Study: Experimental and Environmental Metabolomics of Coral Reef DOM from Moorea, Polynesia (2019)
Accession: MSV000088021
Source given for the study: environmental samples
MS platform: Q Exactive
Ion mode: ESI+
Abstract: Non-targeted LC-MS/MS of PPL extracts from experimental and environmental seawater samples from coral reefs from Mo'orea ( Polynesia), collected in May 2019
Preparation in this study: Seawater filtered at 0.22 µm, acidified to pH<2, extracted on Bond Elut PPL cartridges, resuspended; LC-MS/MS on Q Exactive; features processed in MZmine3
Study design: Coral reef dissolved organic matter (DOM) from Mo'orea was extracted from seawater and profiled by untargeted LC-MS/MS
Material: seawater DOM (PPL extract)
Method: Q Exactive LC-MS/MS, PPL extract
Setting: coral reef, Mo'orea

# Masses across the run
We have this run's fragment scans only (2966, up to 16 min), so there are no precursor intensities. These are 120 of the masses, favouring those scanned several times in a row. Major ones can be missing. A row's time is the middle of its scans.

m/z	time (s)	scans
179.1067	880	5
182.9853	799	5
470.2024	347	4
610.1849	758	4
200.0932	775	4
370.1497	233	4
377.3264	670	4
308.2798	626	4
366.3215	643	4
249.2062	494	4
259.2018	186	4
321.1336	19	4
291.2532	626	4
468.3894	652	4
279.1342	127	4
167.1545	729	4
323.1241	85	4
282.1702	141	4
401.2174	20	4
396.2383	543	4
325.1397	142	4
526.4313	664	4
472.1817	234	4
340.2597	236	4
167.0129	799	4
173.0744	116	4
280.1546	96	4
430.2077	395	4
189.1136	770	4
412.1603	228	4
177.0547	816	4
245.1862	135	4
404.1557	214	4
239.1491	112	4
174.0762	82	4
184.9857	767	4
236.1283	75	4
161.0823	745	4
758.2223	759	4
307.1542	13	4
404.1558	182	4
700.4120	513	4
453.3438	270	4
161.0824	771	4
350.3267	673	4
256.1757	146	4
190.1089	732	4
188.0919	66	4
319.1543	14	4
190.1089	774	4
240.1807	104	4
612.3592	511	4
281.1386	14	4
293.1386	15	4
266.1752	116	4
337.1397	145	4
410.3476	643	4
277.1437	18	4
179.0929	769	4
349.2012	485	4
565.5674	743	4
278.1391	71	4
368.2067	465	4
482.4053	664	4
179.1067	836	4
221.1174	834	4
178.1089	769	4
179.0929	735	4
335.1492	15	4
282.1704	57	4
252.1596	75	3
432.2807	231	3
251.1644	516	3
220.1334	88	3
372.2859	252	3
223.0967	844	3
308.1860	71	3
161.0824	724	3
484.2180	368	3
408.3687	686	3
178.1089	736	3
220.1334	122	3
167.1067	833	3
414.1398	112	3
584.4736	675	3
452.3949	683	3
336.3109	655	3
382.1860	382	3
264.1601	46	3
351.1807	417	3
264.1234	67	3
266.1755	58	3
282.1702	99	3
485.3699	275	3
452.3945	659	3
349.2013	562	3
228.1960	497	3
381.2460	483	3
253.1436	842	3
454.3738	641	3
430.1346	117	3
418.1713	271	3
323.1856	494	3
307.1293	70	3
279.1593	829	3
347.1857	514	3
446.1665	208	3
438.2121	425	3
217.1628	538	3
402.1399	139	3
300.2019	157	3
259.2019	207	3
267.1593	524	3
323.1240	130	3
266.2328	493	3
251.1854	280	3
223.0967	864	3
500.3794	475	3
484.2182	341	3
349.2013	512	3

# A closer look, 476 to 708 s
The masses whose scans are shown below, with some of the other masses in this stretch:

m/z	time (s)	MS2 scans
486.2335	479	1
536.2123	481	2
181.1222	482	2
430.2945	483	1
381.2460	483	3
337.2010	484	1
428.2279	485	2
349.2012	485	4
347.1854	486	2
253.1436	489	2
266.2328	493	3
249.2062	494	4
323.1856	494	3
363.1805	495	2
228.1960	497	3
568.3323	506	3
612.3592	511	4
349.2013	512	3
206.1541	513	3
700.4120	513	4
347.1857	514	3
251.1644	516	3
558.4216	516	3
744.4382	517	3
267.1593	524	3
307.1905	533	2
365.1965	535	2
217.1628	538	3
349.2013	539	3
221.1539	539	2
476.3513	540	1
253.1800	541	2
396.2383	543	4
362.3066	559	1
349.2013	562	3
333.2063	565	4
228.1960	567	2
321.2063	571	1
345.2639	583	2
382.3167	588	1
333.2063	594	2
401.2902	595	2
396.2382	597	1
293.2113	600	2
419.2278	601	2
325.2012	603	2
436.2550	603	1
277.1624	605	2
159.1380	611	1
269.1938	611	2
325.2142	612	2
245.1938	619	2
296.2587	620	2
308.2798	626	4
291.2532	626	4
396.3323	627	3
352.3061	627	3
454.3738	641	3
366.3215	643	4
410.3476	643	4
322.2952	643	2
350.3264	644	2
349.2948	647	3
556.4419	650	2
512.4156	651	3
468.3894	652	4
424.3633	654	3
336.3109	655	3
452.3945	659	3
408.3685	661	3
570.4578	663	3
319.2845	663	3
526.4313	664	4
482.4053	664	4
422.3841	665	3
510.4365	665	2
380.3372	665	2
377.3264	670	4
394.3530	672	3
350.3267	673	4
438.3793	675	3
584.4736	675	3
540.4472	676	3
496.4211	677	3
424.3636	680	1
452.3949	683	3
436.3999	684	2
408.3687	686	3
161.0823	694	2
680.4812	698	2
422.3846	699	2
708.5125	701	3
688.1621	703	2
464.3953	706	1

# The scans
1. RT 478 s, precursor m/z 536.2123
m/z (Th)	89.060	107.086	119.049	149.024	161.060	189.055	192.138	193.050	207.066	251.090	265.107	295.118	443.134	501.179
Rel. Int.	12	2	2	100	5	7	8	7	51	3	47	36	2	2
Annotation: Fragment formulas: 207.066 C11H11O4+, 149.024 C8H5O3+. C26H34NO11+; most likely C26H30O11 as [M+NH4]+. No structure assigned.

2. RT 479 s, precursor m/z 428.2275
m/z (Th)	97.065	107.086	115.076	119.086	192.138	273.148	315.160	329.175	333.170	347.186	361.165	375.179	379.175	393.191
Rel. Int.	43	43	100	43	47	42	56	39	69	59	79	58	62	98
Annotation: Assigned product ions: 393.191 C21H29O7+, 115.076 C6H11O2+. The ion is C21H34NO8+.

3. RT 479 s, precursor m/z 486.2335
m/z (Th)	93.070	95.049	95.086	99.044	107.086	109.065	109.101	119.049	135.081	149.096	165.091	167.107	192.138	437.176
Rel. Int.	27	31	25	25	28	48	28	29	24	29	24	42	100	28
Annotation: Peaks explained: 192.138 C12H18NO+, 167.107 C10H15O2+, 149.096 C10H13O+, 119.049 C8H7O+, 109.065 C7H9O+, 95.049 C6H7O+. The ion is C23H36NO10+.

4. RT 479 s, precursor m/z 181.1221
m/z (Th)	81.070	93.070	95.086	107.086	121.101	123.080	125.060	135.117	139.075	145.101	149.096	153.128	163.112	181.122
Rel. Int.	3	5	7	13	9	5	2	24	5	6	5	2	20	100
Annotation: The precursor loses H2O (water) to 163.112, CH2O2 (formic acid (or H2O + CO)) to 135.117, C3H6O2 (methyl acetate or propionic acid) to 107.086. [M+H]+ of Dihydroactinidiolide (C11H16O2); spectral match. CC1(C)CCCC2(C)OC(=O)C=C12

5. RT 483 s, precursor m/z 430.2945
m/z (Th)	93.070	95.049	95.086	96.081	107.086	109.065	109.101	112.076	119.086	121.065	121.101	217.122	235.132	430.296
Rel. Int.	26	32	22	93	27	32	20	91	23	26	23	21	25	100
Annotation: Fragments: 112.076 C6H10NO+, 109.065 C7H9O+, 107.086 C8H11+, 96.081 C6H10N+, 95.049 C6H7O+, 93.070 C7H9+. The ion is C26H40NO4+.

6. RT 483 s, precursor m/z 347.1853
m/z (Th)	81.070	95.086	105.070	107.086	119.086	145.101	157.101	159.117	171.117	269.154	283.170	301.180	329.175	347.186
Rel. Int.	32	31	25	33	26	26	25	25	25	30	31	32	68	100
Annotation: Fragment formulas: 329.175 C20H25O4+, 107.086 C8H11+, 81.070 C6H9+. The ion is C20H27O5+.

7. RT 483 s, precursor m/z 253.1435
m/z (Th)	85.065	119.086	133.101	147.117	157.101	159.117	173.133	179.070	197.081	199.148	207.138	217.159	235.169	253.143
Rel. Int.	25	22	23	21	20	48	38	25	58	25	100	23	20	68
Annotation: Fragment formulas: 207.138 C13H19O2+, 197.081 C10H13O4+. C14H21O4+; most likely C14H20O4 as [M+H]+. No structure assigned.

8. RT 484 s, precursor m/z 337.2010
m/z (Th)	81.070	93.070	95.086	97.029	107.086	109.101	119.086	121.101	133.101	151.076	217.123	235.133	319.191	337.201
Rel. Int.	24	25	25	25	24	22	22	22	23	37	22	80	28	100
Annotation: Peaks explained: 319.191 C19H27O4+, 235.133 C14H19O3+, 151.076 C9H11O2+, 97.029 C5H5O2+. The ion is C19H29O5+.

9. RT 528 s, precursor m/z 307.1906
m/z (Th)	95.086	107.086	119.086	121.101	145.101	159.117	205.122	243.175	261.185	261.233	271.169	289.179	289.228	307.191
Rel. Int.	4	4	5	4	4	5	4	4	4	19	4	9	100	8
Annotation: Fragment formulas: 289.179 C18H25O3+, 159.117 C12H15+, 119.086 C9H11+, 107.086 C8H11+. The ion is C18H27O4+. Some main peaks are unassigned, so the spectrum may be mixed.

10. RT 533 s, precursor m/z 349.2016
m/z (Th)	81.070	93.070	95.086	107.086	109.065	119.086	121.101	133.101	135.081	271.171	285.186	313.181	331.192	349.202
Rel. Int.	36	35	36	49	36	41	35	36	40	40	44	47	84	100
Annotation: Fragments: 313.181 C20H25O3+, 107.086 C8H11+. C20H29O5+; most likely C20H28O5 as [M+H]+. No structure assigned.

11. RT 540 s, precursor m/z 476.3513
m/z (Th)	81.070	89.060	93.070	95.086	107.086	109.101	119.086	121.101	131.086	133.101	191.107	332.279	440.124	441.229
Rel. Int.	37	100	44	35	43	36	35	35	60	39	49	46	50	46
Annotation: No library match. Formula: undetermined. By mass alone: 133.101 C10H13+, 131.086 C10H11+, 107.086 C8H11+, 93.070 C7H9+, 89.060 C4H9O2+. Possible markers: 89.060 (polyethylene glycol unit).

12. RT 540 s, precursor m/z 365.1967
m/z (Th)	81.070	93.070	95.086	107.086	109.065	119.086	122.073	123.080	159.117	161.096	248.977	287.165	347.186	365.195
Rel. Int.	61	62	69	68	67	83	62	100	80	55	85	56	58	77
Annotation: Peaks explained: 159.117 C12H15+, 123.080 C8H11O+, 119.086 C9H11+, 95.086 C7H11+. C20H29O6+; most likely C20H28O6 as [M+H]+. No structure assigned.

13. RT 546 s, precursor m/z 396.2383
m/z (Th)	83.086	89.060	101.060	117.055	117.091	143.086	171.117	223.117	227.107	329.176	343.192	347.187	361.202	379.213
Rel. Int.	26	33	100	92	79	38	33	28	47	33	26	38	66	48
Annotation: Assigned ions: 361.202 C21H29O5+, 117.091 C6H13O2+, 117.055 C5H9O3+, 101.060 C5H9O2+. C21H34NO6+; most likely C21H30O6 as [M+NH4]+. No structure assigned.

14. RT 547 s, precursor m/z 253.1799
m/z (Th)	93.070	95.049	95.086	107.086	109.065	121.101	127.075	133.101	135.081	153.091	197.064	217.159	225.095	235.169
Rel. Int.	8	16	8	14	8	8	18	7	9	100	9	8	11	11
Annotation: Fragment formulas: 153.091 C9H13O2+, 127.075 C7H11O2+, 107.086 C8H11+, 95.049 C6H7O+. C15H25O3+; most likely C15H24O3 as [M+H]+. No structure assigned.

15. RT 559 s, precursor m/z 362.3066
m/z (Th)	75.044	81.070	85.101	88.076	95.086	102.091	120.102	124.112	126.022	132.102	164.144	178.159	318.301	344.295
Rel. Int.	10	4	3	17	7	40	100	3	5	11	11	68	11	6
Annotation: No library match. Ranked ion formulas (unconfirmed): C23H40NO2+, score 0.81. The first would be C23H39NO2 as [M+H]+. Assuming C23H40NO2+: assigned ions: 178.159 C12H20N+, 120.102 C5H14NO2+, 102.091 C5H12NO+, 88.076 C4H10NO+.

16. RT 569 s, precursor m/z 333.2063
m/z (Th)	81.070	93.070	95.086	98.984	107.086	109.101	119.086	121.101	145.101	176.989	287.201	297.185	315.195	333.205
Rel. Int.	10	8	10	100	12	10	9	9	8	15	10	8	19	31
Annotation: Assigned product ions: 315.195 C20H27O3+, 287.201 C19H27O2+, 107.086 C8H11+, 95.086 C7H11+. The ion is C20H29O4+. Some main peaks are unassigned, so the spectrum may be mixed.

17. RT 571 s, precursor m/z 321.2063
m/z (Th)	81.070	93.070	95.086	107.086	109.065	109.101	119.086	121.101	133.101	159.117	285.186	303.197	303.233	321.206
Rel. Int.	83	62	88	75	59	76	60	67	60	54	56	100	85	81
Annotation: The ion is C19H29O4+. A better scan would help confirm this.

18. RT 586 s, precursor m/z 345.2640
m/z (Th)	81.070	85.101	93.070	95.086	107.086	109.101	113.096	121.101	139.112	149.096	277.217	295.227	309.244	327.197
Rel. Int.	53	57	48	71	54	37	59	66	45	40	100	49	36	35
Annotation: Assigned product ions: 277.217 C18H29O2+, 95.086 C7H11+. Tentatively the lipid FA 18:1;O3 methyl ester (C19H36O5, [M+H]+).

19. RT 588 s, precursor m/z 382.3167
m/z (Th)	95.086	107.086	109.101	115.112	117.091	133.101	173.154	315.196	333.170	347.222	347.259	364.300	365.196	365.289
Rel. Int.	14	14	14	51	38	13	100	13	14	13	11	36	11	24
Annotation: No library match. Formula: undetermined. By mass alone: 173.154 C10H21O2+, 117.091 C6H13O2+, 115.112 C7H15O+, 109.101 C8H13+, 107.086 C8H11+.

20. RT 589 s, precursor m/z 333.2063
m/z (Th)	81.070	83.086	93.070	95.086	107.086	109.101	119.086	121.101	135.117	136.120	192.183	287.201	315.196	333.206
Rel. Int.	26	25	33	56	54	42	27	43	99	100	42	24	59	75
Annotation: C20H29O4+; most likely C20H28O4 as [M+H]+. No structure assigned.

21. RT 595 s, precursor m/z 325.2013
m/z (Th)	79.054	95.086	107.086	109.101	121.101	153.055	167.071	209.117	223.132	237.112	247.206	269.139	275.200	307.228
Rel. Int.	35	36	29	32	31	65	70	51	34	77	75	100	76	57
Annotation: C18H29O5+; most likely C18H28O5 as [M+H]+. No structure assigned.

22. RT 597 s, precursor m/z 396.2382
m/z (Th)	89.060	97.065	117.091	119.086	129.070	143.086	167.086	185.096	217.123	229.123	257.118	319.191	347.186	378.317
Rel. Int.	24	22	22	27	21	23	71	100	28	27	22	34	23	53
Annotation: Fragments: 185.096 C13H13O+, 167.086 C13H11+. C21H34NO6+; most likely C21H30O6 as [M+NH4]+. No structure assigned.

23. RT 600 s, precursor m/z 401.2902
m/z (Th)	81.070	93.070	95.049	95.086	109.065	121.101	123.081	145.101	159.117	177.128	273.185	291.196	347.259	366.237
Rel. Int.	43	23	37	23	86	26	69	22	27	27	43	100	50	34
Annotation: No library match. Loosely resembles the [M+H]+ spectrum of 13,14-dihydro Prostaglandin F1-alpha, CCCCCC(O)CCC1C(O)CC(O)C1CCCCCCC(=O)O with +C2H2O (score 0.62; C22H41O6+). Ranked ion formulas (unconfirmed): C22H41O6+, score 0.50. The first would be C22H40O6 as [M+H]+. Assuming C22H41O6+: assigned ions: 347.259 C22H35O3+, 123.081 C8H11O+, 109.065 C7H9O+. Mass differences fit 3 H2O to 347.259.

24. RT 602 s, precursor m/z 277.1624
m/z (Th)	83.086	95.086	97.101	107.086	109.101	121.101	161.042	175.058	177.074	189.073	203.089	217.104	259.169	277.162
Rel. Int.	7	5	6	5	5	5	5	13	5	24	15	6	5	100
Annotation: Ion formula probably C17H25OS+. A better scan would help confirm this.

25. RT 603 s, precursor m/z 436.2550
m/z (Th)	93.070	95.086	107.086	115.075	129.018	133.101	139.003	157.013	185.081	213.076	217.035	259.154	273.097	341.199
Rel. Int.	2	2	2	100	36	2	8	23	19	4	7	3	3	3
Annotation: Peaks explained: 129.018 C5H5O4+, 115.075 C6H11O2+. Tentatively CCCCOC(=O)COC(=O)CC(O)(CC(=O)OCCCC)C(=O)OCCCC or a related isomer (C20H34O9, [M+NH4]+).

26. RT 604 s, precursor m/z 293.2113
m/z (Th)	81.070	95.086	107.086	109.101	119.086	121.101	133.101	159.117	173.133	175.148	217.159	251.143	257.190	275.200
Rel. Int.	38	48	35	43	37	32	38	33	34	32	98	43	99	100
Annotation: Peaks explained: 257.190 C18H25O+, 217.159 C15H21O+, 95.086 C7H11+. C18H29O3+; most likely C18H28O3 as [M+H]+. No structure assigned.

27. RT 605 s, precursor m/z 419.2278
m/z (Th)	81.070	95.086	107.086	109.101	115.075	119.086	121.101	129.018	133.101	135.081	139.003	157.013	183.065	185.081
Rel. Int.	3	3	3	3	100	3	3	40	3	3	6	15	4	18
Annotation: Elutes with scan 25, and together they fit one molecule, C20H34O9, as [M+NH4]+ there and [M+H]+ here. Assigned product ions: 185.081 C9H13O4+, 183.065 C9H11O4+, 157.013 C6H5O5+, 129.018 C5H5O4+, 115.075 C6H11O2+. Tentatively CCCCOC(=O)COC(=O)CC(O)(CC(=O)OCCCC)C(=O)OCCCC or a related isomer (C20H34O9, [M+H]+). Likely class: Carboxylic acids and derivatives.

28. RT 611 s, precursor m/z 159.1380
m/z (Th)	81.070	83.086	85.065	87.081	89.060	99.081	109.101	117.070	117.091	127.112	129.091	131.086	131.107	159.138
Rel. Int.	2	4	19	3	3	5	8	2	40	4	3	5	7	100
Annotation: Assigned ions: 117.091 C6H13O2+, 85.065 C5H9O+. The ion is C9H19O2+.

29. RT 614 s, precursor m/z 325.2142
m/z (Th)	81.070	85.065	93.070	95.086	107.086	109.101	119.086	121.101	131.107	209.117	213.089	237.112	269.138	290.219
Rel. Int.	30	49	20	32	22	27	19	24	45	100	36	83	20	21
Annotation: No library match. Formula: undetermined. By mass alone: 131.107 C7H15O2+, 109.101 C8H13+, 95.086 C7H11+, 85.065 C5H9O+, 81.070 C6H9+.

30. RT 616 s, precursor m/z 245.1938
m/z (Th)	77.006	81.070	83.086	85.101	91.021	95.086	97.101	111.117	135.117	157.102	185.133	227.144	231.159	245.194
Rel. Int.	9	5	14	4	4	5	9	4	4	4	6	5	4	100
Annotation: Peaks explained: 97.101 C7H13+, 83.086 C6H11+, 77.006 C2H5OS+. C14H29OS+; most likely C14H28OS as [M+H]+. No structure assigned.

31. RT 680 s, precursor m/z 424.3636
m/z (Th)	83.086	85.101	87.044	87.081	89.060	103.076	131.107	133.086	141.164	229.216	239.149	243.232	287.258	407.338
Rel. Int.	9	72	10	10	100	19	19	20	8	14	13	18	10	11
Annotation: Assigned product ions: 131.107 C7H15O2+, 103.076 C5H11O2+, 85.101 C6H13+. [M+NH4]+ of C22H46O6; probably Laureth-5, CCCCCCCCCCCCOCCOCCOCCOCCOCCO or a near isomer.

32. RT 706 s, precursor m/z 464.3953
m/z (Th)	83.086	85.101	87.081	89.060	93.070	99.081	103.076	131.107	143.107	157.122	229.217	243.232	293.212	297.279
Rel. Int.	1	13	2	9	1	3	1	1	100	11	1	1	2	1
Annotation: Peaks explained: 157.122 C9H17O2+, 143.107 C8H15O2+, 85.101 C6H13+. C25H54NO6+; most likely C25H50O6 as [M+NH4]+. No structure assigned.

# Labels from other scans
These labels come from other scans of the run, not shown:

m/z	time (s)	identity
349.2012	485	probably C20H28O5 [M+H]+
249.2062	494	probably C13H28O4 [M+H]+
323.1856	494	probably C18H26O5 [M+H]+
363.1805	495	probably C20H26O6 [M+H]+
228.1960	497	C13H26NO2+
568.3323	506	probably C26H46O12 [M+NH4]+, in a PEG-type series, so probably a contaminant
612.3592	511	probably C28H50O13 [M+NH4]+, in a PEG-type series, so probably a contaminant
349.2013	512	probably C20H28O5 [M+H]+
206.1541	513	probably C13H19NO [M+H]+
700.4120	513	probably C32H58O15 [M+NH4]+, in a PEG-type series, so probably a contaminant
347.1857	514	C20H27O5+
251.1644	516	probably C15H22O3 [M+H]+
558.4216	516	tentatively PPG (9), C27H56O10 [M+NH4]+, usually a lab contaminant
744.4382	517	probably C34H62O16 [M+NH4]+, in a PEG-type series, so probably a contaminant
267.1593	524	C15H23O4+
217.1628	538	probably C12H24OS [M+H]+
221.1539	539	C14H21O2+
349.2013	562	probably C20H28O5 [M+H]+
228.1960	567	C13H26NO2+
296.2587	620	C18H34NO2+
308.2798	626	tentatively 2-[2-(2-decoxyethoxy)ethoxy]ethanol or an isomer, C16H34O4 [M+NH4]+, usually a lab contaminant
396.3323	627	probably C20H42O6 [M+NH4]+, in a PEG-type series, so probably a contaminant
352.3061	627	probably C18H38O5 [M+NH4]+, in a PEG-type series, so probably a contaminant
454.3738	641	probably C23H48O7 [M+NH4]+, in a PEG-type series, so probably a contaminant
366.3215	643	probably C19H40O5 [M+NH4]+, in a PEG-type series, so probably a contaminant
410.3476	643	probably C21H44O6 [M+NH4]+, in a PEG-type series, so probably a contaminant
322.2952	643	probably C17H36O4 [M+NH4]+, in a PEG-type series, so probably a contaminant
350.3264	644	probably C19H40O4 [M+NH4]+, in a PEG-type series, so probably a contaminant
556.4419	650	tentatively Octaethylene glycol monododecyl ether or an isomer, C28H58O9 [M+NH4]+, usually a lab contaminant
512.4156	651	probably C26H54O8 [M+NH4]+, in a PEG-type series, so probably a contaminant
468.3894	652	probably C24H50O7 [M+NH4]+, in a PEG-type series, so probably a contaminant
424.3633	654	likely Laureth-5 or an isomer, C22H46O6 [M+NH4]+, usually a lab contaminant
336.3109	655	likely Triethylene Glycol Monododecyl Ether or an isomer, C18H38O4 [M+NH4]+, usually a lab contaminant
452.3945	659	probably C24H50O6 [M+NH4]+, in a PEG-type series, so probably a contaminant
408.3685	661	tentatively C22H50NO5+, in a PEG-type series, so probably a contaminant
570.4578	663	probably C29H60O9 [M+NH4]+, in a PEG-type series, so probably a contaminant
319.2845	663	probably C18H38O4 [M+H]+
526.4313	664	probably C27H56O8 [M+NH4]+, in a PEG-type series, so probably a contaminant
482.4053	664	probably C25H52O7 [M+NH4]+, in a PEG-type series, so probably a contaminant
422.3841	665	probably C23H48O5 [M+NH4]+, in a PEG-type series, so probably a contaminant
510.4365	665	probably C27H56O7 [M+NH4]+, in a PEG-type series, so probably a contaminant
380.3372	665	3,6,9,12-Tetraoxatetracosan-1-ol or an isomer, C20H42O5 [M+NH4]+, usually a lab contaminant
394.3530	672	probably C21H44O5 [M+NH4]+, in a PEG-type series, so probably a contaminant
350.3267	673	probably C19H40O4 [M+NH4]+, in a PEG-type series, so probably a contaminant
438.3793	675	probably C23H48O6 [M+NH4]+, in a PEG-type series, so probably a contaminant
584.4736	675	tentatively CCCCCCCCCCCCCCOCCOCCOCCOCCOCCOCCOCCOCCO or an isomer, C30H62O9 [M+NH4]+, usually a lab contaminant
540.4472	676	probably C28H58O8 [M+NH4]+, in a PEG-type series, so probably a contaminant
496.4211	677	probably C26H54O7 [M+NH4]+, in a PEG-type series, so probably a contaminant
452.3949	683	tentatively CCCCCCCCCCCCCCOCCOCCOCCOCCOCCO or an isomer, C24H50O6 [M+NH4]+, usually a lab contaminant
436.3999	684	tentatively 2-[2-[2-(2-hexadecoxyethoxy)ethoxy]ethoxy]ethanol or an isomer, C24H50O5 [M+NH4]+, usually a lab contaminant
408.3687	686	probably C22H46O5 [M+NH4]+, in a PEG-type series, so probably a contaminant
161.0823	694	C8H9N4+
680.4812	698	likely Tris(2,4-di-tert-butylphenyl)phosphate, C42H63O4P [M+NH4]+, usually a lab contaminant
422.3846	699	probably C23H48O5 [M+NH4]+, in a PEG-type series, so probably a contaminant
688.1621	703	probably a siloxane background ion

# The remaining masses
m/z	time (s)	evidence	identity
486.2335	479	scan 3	C23H36NO10+
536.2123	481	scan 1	probably C26H30O11 [M+NH4]+
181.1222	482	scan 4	putatively Dihydroactinidiolide, C11H16O2 [M+H]+
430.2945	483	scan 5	C26H40NO4+
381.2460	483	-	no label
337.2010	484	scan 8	C19H29O5+
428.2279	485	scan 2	C21H34NO8+
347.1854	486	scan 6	C20H27O5+
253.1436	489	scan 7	probably C14H20O4 [M+H]+
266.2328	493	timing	probably [M+NH4]+ of the molecule that gives 249.2062 (C13H28O4)
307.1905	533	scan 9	probably C18H27O4+ (the spectrum may be mixed)
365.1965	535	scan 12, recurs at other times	probably C20H28O6 [M+H]+ (perhaps background, or a peak's tail)
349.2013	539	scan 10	probably C20H28O5 [M+H]+
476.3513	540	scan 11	no label
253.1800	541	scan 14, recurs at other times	probably C15H24O3 [M+H]+ (perhaps background, or a peak's tail)
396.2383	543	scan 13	probably C21H30O6 [M+NH4]+
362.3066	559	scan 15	no label
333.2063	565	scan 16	probably C20H29O4+ (the spectrum may be mixed)
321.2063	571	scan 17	probably C19H29O4+
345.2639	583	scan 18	tentatively FA 18:1;O3 methyl ester, C19H36O5 [M+H]+
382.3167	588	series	probably a PEG-type polymer or detergent, in a series with steps of C2H4O
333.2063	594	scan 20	probably C20H28O4 [M+H]+
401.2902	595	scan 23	no label
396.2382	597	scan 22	probably C21H30O6 [M+NH4]+
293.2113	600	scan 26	probably C18H28O3 [M+H]+
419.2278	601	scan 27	tentatively CCCCOC(=O)COC(=O)CC(O)(CC(=O)OCCCC)C(=O)OCCCC or an isomer, C20H34O9 [M+H]+, usually a lab contaminant
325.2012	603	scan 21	probably C18H28O5 [M+H]+
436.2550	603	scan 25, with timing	probably [M+NH4]+ of the molecule that gives 419.2278 (C20H34O9), usually a lab contaminant
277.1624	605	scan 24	tentatively C17H25OS+
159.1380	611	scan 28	C9H19O2+
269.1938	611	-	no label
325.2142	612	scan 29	no label
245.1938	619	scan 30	probably C14H28OS [M+H]+
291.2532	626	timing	probably [M+H]+ of the molecule that gives 308.2798 (tentatively 2-[2-(2-decoxyethoxy)ethoxy]ethanol or an isomer), usually a lab contaminant
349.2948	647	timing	probably [M+H]+ of the molecule that gives 366.3215 (C19H40O5), in a PEG-type series, so probably a contaminant
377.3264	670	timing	probably [M+H]+ of the molecule that gives 394.3530 (C21H44O5), in a PEG-type series, so probably a contaminant
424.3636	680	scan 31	likely Laureth-5 or an isomer, C22H46O6 [M+NH4]+, usually a lab contaminant
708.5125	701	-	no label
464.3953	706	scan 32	probably C25H50O6 [M+NH4]+

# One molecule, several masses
- At 494 s, 2 masses probably come from one molecule, C13H28O4: 249.2062 [M+H]+ and 266.2328 [M+NH4]+.
- At 601 s, 2 masses probably come from one molecule, tentatively CCCCOC(=O)COC(=O)CC(O)(CC(=O)OCCCC)C(=O)OCCCC or an isomer (C20H34O9), usually a lab contaminant: 419.2278 [M+H]+ and 436.2550 [M+NH4]+.
- At 626 s, 2 masses probably come from one molecule, tentatively 2-[2-(2-decoxyethoxy)ethoxy]ethanol or an isomer (C16H34O4), usually a lab contaminant: 308.2798 [M+NH4]+ and 291.2532 [M+H]+.
- At 643 s, 2 masses probably come from one molecule, C19H40O5, in a PEG-type series, so probably a contaminant: 366.3215 [M+NH4]+ and 349.2948 [M+H]+.
- At 672 s, 2 masses probably come from one molecule, C21H44O5, in a PEG-type series, so probably a contaminant: 394.3530 [M+NH4]+ and 377.3264 [M+H]+.